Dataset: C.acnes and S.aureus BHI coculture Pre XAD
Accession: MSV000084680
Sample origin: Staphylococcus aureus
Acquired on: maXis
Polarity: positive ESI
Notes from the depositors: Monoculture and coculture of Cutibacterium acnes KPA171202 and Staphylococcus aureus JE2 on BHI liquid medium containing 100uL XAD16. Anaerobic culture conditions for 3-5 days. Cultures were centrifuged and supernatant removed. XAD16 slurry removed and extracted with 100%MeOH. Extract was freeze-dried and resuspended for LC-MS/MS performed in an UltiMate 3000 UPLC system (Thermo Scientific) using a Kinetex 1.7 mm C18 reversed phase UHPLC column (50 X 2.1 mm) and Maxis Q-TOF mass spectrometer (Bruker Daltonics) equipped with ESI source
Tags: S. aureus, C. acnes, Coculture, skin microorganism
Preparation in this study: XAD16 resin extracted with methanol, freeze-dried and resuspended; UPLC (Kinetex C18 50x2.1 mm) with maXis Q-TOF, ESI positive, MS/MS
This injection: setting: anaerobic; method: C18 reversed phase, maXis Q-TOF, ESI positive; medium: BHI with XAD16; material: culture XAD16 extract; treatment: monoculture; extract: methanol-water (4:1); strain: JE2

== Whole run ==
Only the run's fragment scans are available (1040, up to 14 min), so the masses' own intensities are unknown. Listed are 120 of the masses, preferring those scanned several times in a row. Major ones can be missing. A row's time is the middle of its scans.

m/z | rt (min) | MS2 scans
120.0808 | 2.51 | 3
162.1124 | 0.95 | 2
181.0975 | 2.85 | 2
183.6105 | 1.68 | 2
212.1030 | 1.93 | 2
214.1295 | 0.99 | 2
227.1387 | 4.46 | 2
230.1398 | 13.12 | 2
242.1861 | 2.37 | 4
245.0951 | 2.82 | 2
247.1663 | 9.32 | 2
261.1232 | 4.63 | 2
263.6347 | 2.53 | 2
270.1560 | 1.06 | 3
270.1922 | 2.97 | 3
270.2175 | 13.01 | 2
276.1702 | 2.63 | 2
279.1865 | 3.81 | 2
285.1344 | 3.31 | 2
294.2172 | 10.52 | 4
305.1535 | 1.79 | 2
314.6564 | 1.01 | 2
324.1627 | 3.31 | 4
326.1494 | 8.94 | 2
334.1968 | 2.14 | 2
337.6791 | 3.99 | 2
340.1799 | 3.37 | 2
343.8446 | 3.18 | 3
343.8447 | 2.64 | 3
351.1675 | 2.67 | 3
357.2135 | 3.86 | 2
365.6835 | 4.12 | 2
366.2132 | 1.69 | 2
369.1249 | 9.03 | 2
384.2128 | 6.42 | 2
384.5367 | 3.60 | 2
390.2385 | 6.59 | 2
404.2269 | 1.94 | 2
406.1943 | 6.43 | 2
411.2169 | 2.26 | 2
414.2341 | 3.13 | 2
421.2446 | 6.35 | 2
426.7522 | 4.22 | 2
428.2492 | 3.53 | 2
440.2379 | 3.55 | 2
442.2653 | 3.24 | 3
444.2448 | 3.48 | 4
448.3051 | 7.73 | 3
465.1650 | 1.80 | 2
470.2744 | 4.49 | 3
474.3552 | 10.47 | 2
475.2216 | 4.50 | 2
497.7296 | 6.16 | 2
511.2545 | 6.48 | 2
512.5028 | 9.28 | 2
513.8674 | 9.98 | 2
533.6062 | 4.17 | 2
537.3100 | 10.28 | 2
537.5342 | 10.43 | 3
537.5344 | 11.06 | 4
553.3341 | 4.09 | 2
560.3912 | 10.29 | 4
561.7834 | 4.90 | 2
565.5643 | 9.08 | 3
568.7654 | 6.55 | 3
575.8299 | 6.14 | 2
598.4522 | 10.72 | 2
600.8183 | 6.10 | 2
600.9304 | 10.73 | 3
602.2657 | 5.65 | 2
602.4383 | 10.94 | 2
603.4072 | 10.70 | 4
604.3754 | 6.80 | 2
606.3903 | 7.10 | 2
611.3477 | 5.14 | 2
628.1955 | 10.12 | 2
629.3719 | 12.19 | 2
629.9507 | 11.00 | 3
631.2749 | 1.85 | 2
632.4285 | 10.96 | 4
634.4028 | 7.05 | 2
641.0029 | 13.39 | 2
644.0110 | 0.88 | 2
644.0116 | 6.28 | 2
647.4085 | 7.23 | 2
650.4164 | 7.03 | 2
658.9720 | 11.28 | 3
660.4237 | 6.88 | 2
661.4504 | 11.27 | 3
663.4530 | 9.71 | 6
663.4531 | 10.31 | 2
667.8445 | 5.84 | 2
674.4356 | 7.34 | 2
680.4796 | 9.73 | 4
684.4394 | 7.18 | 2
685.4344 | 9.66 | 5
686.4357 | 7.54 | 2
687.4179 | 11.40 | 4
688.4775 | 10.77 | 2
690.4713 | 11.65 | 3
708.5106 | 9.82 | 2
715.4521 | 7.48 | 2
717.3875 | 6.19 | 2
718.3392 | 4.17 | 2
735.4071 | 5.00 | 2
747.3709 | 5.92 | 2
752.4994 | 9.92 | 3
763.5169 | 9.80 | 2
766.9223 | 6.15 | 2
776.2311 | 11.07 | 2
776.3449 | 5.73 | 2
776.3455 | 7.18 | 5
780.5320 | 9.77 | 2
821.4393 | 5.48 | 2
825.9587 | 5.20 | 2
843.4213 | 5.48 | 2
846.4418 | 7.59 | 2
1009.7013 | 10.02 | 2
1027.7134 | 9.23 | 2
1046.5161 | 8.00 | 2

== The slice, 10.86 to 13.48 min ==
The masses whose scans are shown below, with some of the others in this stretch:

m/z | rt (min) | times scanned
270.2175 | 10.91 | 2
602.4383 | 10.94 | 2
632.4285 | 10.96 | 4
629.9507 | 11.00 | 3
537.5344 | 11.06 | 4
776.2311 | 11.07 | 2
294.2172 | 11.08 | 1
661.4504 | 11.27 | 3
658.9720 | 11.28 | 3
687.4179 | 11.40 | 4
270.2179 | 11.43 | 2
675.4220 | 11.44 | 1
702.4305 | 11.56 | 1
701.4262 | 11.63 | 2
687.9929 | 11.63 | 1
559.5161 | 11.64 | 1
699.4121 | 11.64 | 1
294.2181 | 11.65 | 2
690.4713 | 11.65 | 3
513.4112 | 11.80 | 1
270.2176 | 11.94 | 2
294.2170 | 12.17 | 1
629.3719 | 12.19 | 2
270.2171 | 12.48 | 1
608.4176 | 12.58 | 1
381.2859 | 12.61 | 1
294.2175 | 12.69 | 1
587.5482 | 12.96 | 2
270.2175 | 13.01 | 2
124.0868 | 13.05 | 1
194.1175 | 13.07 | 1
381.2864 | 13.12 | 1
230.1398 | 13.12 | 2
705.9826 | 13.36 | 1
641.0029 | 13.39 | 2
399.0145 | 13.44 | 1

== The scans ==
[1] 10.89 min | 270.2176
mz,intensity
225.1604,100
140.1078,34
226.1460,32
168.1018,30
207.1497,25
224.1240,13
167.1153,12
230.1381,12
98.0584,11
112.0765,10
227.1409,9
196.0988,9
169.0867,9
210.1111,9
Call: The ion is C14H28N3O2+. This scan alone may not settle the call.

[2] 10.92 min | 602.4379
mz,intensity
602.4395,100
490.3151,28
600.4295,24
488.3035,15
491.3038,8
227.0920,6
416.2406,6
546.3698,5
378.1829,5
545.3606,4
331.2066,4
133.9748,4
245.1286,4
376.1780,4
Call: Tentative composition C34H61NNaO6+. This scan alone may not settle the call.

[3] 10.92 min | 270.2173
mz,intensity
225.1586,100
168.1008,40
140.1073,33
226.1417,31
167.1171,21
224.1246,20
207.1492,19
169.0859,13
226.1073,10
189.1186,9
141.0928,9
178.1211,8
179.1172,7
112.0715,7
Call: Tentative composition C14H28N3O2+.
Annotated peaks: 225.1586 = C12H21N2O2+ (loss of C2H7N); 207.1492 = C12H19N2O+; 168.1008 = C9H14NO2+; 167.1171 = C9H15N2O+; 140.1073 = C8H14NO+

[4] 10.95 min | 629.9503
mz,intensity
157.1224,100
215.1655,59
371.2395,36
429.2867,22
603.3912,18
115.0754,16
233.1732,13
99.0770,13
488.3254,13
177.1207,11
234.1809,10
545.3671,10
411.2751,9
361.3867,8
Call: By mass alone: 157.1224 C9H17O2+, 115.0754 C6H11O2+.

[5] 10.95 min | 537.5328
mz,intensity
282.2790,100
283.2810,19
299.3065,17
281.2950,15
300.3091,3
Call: [M+H]+ of C34H68N2O2; a weak lead is N-[2-(hexadecanoylamino)ethyl]hexadecanamide, CCCCCCCCCCCCCCCC(=O)NCCNC(=O)CCCCCCCCCCCCCCC or something close to it.
Annotated peaks: 282.2790 = C18H36NO+; 281.2950 = C18H37N2+

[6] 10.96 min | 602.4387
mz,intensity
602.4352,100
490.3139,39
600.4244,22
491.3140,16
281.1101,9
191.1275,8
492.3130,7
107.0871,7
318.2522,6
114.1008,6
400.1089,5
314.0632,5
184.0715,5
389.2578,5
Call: Tentative composition C34H61NNaO6+. This scan alone may not settle the call.

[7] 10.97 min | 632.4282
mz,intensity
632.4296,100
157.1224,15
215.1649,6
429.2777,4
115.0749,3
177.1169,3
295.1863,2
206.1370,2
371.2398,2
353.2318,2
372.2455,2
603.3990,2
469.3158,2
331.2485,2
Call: By mass alone: 157.1224 C9H17O2+, 115.0749 C6H11O2+.

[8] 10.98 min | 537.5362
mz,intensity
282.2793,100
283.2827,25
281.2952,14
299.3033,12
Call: Tentative formulas, best first: C34H69N2O2+ 0.26.

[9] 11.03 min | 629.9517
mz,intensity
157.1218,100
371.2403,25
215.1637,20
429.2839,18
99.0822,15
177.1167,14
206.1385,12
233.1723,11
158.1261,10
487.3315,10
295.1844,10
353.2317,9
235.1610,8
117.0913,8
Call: By mass alone: 157.1218 C9H17O2+.

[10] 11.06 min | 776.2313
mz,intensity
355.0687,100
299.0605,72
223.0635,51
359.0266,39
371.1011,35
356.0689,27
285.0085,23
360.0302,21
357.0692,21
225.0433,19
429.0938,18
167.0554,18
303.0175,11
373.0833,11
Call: Reads as siloxane background ion.

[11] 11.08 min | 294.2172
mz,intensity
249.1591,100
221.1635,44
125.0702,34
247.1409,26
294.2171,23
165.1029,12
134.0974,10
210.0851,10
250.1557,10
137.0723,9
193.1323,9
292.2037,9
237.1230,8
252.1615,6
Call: Likely formula C16H27N3O2 ([M+H]+, ion C16H28N3O2+). This scan alone may not settle the call.
Annotated peaks: 294.2171 = C16H28N3O2+ (precursor); 249.1591 = C14H21N2O2+ (loss of C2H7N); 221.1635 = C13H21N2O+ (loss of C3H7NO); 193.1323 = C11H17N2O+; 125.0702 = C6H9N2O+

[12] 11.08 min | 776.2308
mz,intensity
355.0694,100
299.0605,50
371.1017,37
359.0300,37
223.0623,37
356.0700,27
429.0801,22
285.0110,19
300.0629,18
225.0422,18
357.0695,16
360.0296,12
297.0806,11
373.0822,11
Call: Reads as siloxane background ion.

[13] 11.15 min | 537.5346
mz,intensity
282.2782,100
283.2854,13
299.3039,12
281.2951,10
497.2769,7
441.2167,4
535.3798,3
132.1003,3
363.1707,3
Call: [M+H]+ of C34H68N2O2; a weak lead is N-[2-(hexadecanoylamino)ethyl]hexadecanamide, CCCCCCCCCCCCCCCC(=O)NCCNC(=O)CCCCCCCCCCCCCCC or something close to it. Class: Fatty Acyls. This scan alone may not settle the call.
Annotated peaks: 282.2782 = C18H36NO+; 281.2951 = C18H37N2+

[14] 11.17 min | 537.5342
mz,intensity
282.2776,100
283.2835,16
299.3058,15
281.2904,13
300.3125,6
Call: [M+H]+ of C34H68N2O2; a weak lead is N-[2-(hexadecanoylamino)ethyl]hexadecanamide, CCCCCCCCCCCCCCCC(=O)NCCNC(=O)CCCCCCCCCCCCCCC or something close to it. This scan alone may not settle the call.
Annotated peaks: 299.3058 = C18H39N2O+; 282.2776 = C18H36NO+

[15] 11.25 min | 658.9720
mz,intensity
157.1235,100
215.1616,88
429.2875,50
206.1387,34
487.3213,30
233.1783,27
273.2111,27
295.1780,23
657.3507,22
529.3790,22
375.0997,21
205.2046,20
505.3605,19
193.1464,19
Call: No annotation.

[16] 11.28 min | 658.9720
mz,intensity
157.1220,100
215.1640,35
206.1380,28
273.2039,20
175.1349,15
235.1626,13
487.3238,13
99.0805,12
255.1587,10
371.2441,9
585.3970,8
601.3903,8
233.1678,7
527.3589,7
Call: By mass alone: 157.1220 C9H17O2+, 99.0805 C6H11O+.

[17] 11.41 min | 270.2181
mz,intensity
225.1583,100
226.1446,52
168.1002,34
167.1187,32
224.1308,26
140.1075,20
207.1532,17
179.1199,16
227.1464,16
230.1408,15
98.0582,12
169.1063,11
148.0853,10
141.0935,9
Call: Tentative composition C14H28N3O2+. This scan alone may not settle the call.

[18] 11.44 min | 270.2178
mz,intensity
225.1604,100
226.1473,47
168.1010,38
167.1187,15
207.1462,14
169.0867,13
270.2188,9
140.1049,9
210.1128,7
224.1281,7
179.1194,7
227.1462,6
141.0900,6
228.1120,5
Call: Tentative composition C14H28N3O2+. This scan alone may not settle the call.

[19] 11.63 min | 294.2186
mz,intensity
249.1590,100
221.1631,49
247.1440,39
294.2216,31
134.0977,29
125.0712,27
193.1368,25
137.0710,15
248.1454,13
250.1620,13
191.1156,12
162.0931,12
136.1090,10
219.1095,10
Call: By mass alone: 137.0710 C7H9N2O+.

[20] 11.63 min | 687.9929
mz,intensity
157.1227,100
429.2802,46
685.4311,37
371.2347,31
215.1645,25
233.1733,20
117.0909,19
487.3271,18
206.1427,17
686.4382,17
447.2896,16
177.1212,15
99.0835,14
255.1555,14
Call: By mass alone: 117.0909 C6H13O2+.

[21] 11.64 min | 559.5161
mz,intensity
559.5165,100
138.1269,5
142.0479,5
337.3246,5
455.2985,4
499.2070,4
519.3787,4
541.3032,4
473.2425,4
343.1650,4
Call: The ion is C34H68N2NaO2+. Another ion of the same compound would help confirm this.

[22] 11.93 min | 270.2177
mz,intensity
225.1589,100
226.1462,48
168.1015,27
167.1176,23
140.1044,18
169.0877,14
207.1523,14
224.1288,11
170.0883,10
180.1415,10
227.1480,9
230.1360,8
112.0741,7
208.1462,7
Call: The ion is C14H28N3O2+. This scan alone may not settle the call.
Annotated peaks: 225.1589 = C12H21N2O2+ (loss of C2H7N); 168.1015 = C9H14NO2+; 167.1176 = C9H15N2O+

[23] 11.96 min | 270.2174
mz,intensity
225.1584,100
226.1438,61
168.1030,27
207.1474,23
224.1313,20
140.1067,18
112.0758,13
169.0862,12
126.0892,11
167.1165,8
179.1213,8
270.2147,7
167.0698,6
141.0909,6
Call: The ion is C14H28N3O2+. This scan alone may not settle the call.

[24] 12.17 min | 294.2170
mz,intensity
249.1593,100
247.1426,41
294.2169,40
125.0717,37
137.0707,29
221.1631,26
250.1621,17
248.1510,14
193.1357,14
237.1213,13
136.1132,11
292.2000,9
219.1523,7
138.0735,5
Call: Precursor loses C2H7N to 249.1593. By mass alone: 137.0707 C7H9N2O+.

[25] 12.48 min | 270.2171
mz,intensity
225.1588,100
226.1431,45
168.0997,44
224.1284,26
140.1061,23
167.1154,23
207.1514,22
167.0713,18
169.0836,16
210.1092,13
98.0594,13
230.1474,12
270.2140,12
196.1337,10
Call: Tentative composition C14H28N3O2+. This scan alone may not settle the call. Some main peaks are unassigned, so the spectrum may be mixed.

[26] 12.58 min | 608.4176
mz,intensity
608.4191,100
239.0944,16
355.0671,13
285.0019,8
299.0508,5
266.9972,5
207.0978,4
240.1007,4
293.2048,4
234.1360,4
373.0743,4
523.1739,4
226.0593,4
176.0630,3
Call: Reads as siloxane background ion. This scan alone may not settle the call.

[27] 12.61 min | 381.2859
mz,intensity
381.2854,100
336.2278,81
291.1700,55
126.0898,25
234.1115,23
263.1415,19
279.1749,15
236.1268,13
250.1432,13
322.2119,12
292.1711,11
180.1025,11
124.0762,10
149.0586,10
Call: Likely formula C20H36N4O3 ([M+H]+, ion C20H37N4O3+).
Chance of each structure for C20H36N4O3 [M+H]+: 11% CCCCN1C(=O)C(CC(=O)NCCCN(C)C)CC(C(=O)N(C)C)=C1C; 89% something else
Annotated peaks: 381.2854 = C20H37N4O3+ (precursor); 336.2278 = C18H30N3O3+ (loss of C2H7N); 322.2119 = C17H28N3O3+ (loss of C3H9N); 250.1432 = C14H20NO3+; 236.1268 = C13H18NO3+; 149.0586 = C9H9O2+; 124.0762 = C7H10NO+

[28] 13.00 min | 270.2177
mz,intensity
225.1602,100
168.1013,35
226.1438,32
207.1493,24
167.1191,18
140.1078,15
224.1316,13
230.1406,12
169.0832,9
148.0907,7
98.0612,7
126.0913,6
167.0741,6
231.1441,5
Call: Likely formula C14H27N3O2 ([M+H]+, ion C14H28N3O2+). This scan alone may not settle the call.
Annotated peaks: 225.1602 = C12H21N2O2+ (loss of C2H7N); 207.1493 = C12H19N2O+; 168.1013 = C9H14NO2+; 126.0913 = C7H12NO+

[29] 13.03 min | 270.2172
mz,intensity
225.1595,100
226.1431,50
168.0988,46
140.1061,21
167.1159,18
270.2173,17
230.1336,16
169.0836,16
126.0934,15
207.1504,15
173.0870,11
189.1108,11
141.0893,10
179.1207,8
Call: The ion is C14H28N3O2+. This scan alone may not settle the call.

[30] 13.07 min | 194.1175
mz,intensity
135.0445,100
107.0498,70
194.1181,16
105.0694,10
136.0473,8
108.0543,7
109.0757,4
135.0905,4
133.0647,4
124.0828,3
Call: The ion is C11H16NO2+. This scan alone may not settle the call.
Chance of each structure for C11H16NO2 [M]+: 24% (4-carboxyphenyl)methyl-trimethylazanium, C[N+](C)(C)Cc1ccc(C(=O)O)cc1; 76% something else
Annotated peaks: 194.1181 = C11H16NO2+ (precursor); 135.0445 = C8H7O2+ (loss of C3H9N); 107.0498 = C7H7O+ (loss of C4H9NO); 105.0694 = C8H9+ (loss of C3H7NO2)

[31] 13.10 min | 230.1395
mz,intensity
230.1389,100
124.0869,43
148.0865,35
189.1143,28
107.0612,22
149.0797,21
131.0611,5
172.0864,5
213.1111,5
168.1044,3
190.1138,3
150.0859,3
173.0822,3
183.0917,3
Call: Tentative composition C12H16N5+. This spectrum alone may not be enough to confirm it.
Annotated peaks: 230.1389 = C12H16N5+ (precursor); 173.0822 = C9H9N4+ (loss of C3H7N); 172.0864 = C10H10N3+ (loss of C2H6N2); 148.0865 = C8H10N3+ (loss of C4H6N2); 124.0869 = C6H10N3+

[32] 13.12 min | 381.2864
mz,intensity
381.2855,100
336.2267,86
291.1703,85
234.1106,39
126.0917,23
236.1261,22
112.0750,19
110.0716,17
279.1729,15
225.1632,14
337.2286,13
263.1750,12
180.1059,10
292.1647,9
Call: Likely formula C20H36N4O3 ([M+H]+, ion C20H37N4O3+).
Chance of each structure for C20H36N4O3 [M+H]+: 11% CCCCN1C(=O)C(CC(=O)NCCCN(C)C)CC(C(=O)N(C)C)=C1C; 89% something else
Annotated peaks: 381.2855 = C20H37N4O3+ (precursor); 336.2267 = C18H30N3O3+ (loss of C2H7N); 263.1750 = C15H23N2O2+; 236.1261 = C11H16N4O2+•; 225.1632 = C17H21+; 126.0917 = C7H12NO+; 112.0750 = C6H10NO+; 110.0716 = C5H8N3+

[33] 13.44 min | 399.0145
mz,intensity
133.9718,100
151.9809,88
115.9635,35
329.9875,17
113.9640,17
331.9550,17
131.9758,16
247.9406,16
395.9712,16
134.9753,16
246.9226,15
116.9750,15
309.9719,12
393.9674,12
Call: Reads as inorganic or metal-containing ion.

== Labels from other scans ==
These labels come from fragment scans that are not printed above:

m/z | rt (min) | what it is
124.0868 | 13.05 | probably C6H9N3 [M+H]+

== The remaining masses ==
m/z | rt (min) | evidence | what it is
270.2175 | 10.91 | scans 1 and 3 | probably C14H28N3O2+
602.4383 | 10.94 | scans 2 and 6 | tentatively C34H61NNaO6+
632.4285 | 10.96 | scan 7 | not assigned
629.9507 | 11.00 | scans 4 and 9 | not assigned
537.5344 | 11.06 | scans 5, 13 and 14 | tentatively N-[2-(hexadecanoylamino)ethyl]hexadecanamide or an isomer, C34H68N2O2 [M+H]+, usually a lab contaminant
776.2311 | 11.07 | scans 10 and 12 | probably a siloxane background ion
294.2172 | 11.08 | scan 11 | probably C16H27N3O2 [M+H]+
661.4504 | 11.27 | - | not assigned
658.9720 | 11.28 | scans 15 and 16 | not assigned
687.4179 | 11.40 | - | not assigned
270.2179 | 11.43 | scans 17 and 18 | tentatively C14H28N3O2+
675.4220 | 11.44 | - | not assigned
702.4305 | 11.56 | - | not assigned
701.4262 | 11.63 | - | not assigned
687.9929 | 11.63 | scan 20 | not assigned
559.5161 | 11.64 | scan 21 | probably C34H68N2NaO2+
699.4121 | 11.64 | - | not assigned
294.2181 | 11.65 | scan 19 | not assigned
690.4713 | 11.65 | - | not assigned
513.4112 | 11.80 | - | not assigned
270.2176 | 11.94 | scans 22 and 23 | probably C14H28N3O2+
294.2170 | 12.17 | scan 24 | not assigned
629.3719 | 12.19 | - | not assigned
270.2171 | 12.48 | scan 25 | tentatively C14H28N3O2+ (the spectrum may be mixed)
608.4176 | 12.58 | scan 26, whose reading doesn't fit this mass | not assigned
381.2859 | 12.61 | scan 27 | probably C20H36N4O3 [M+H]+
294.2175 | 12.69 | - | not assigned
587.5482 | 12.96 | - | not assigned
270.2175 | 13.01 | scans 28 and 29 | probably C14H27N3O2 [M+H]+
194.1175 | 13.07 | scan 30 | probably C11H16NO2+
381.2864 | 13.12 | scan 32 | probably C20H36N4O3 [M+H]+
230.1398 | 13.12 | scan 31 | tentatively C12H16N5+
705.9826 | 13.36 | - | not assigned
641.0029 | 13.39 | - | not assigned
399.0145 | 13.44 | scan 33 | probably an inorganic or metal-containing ion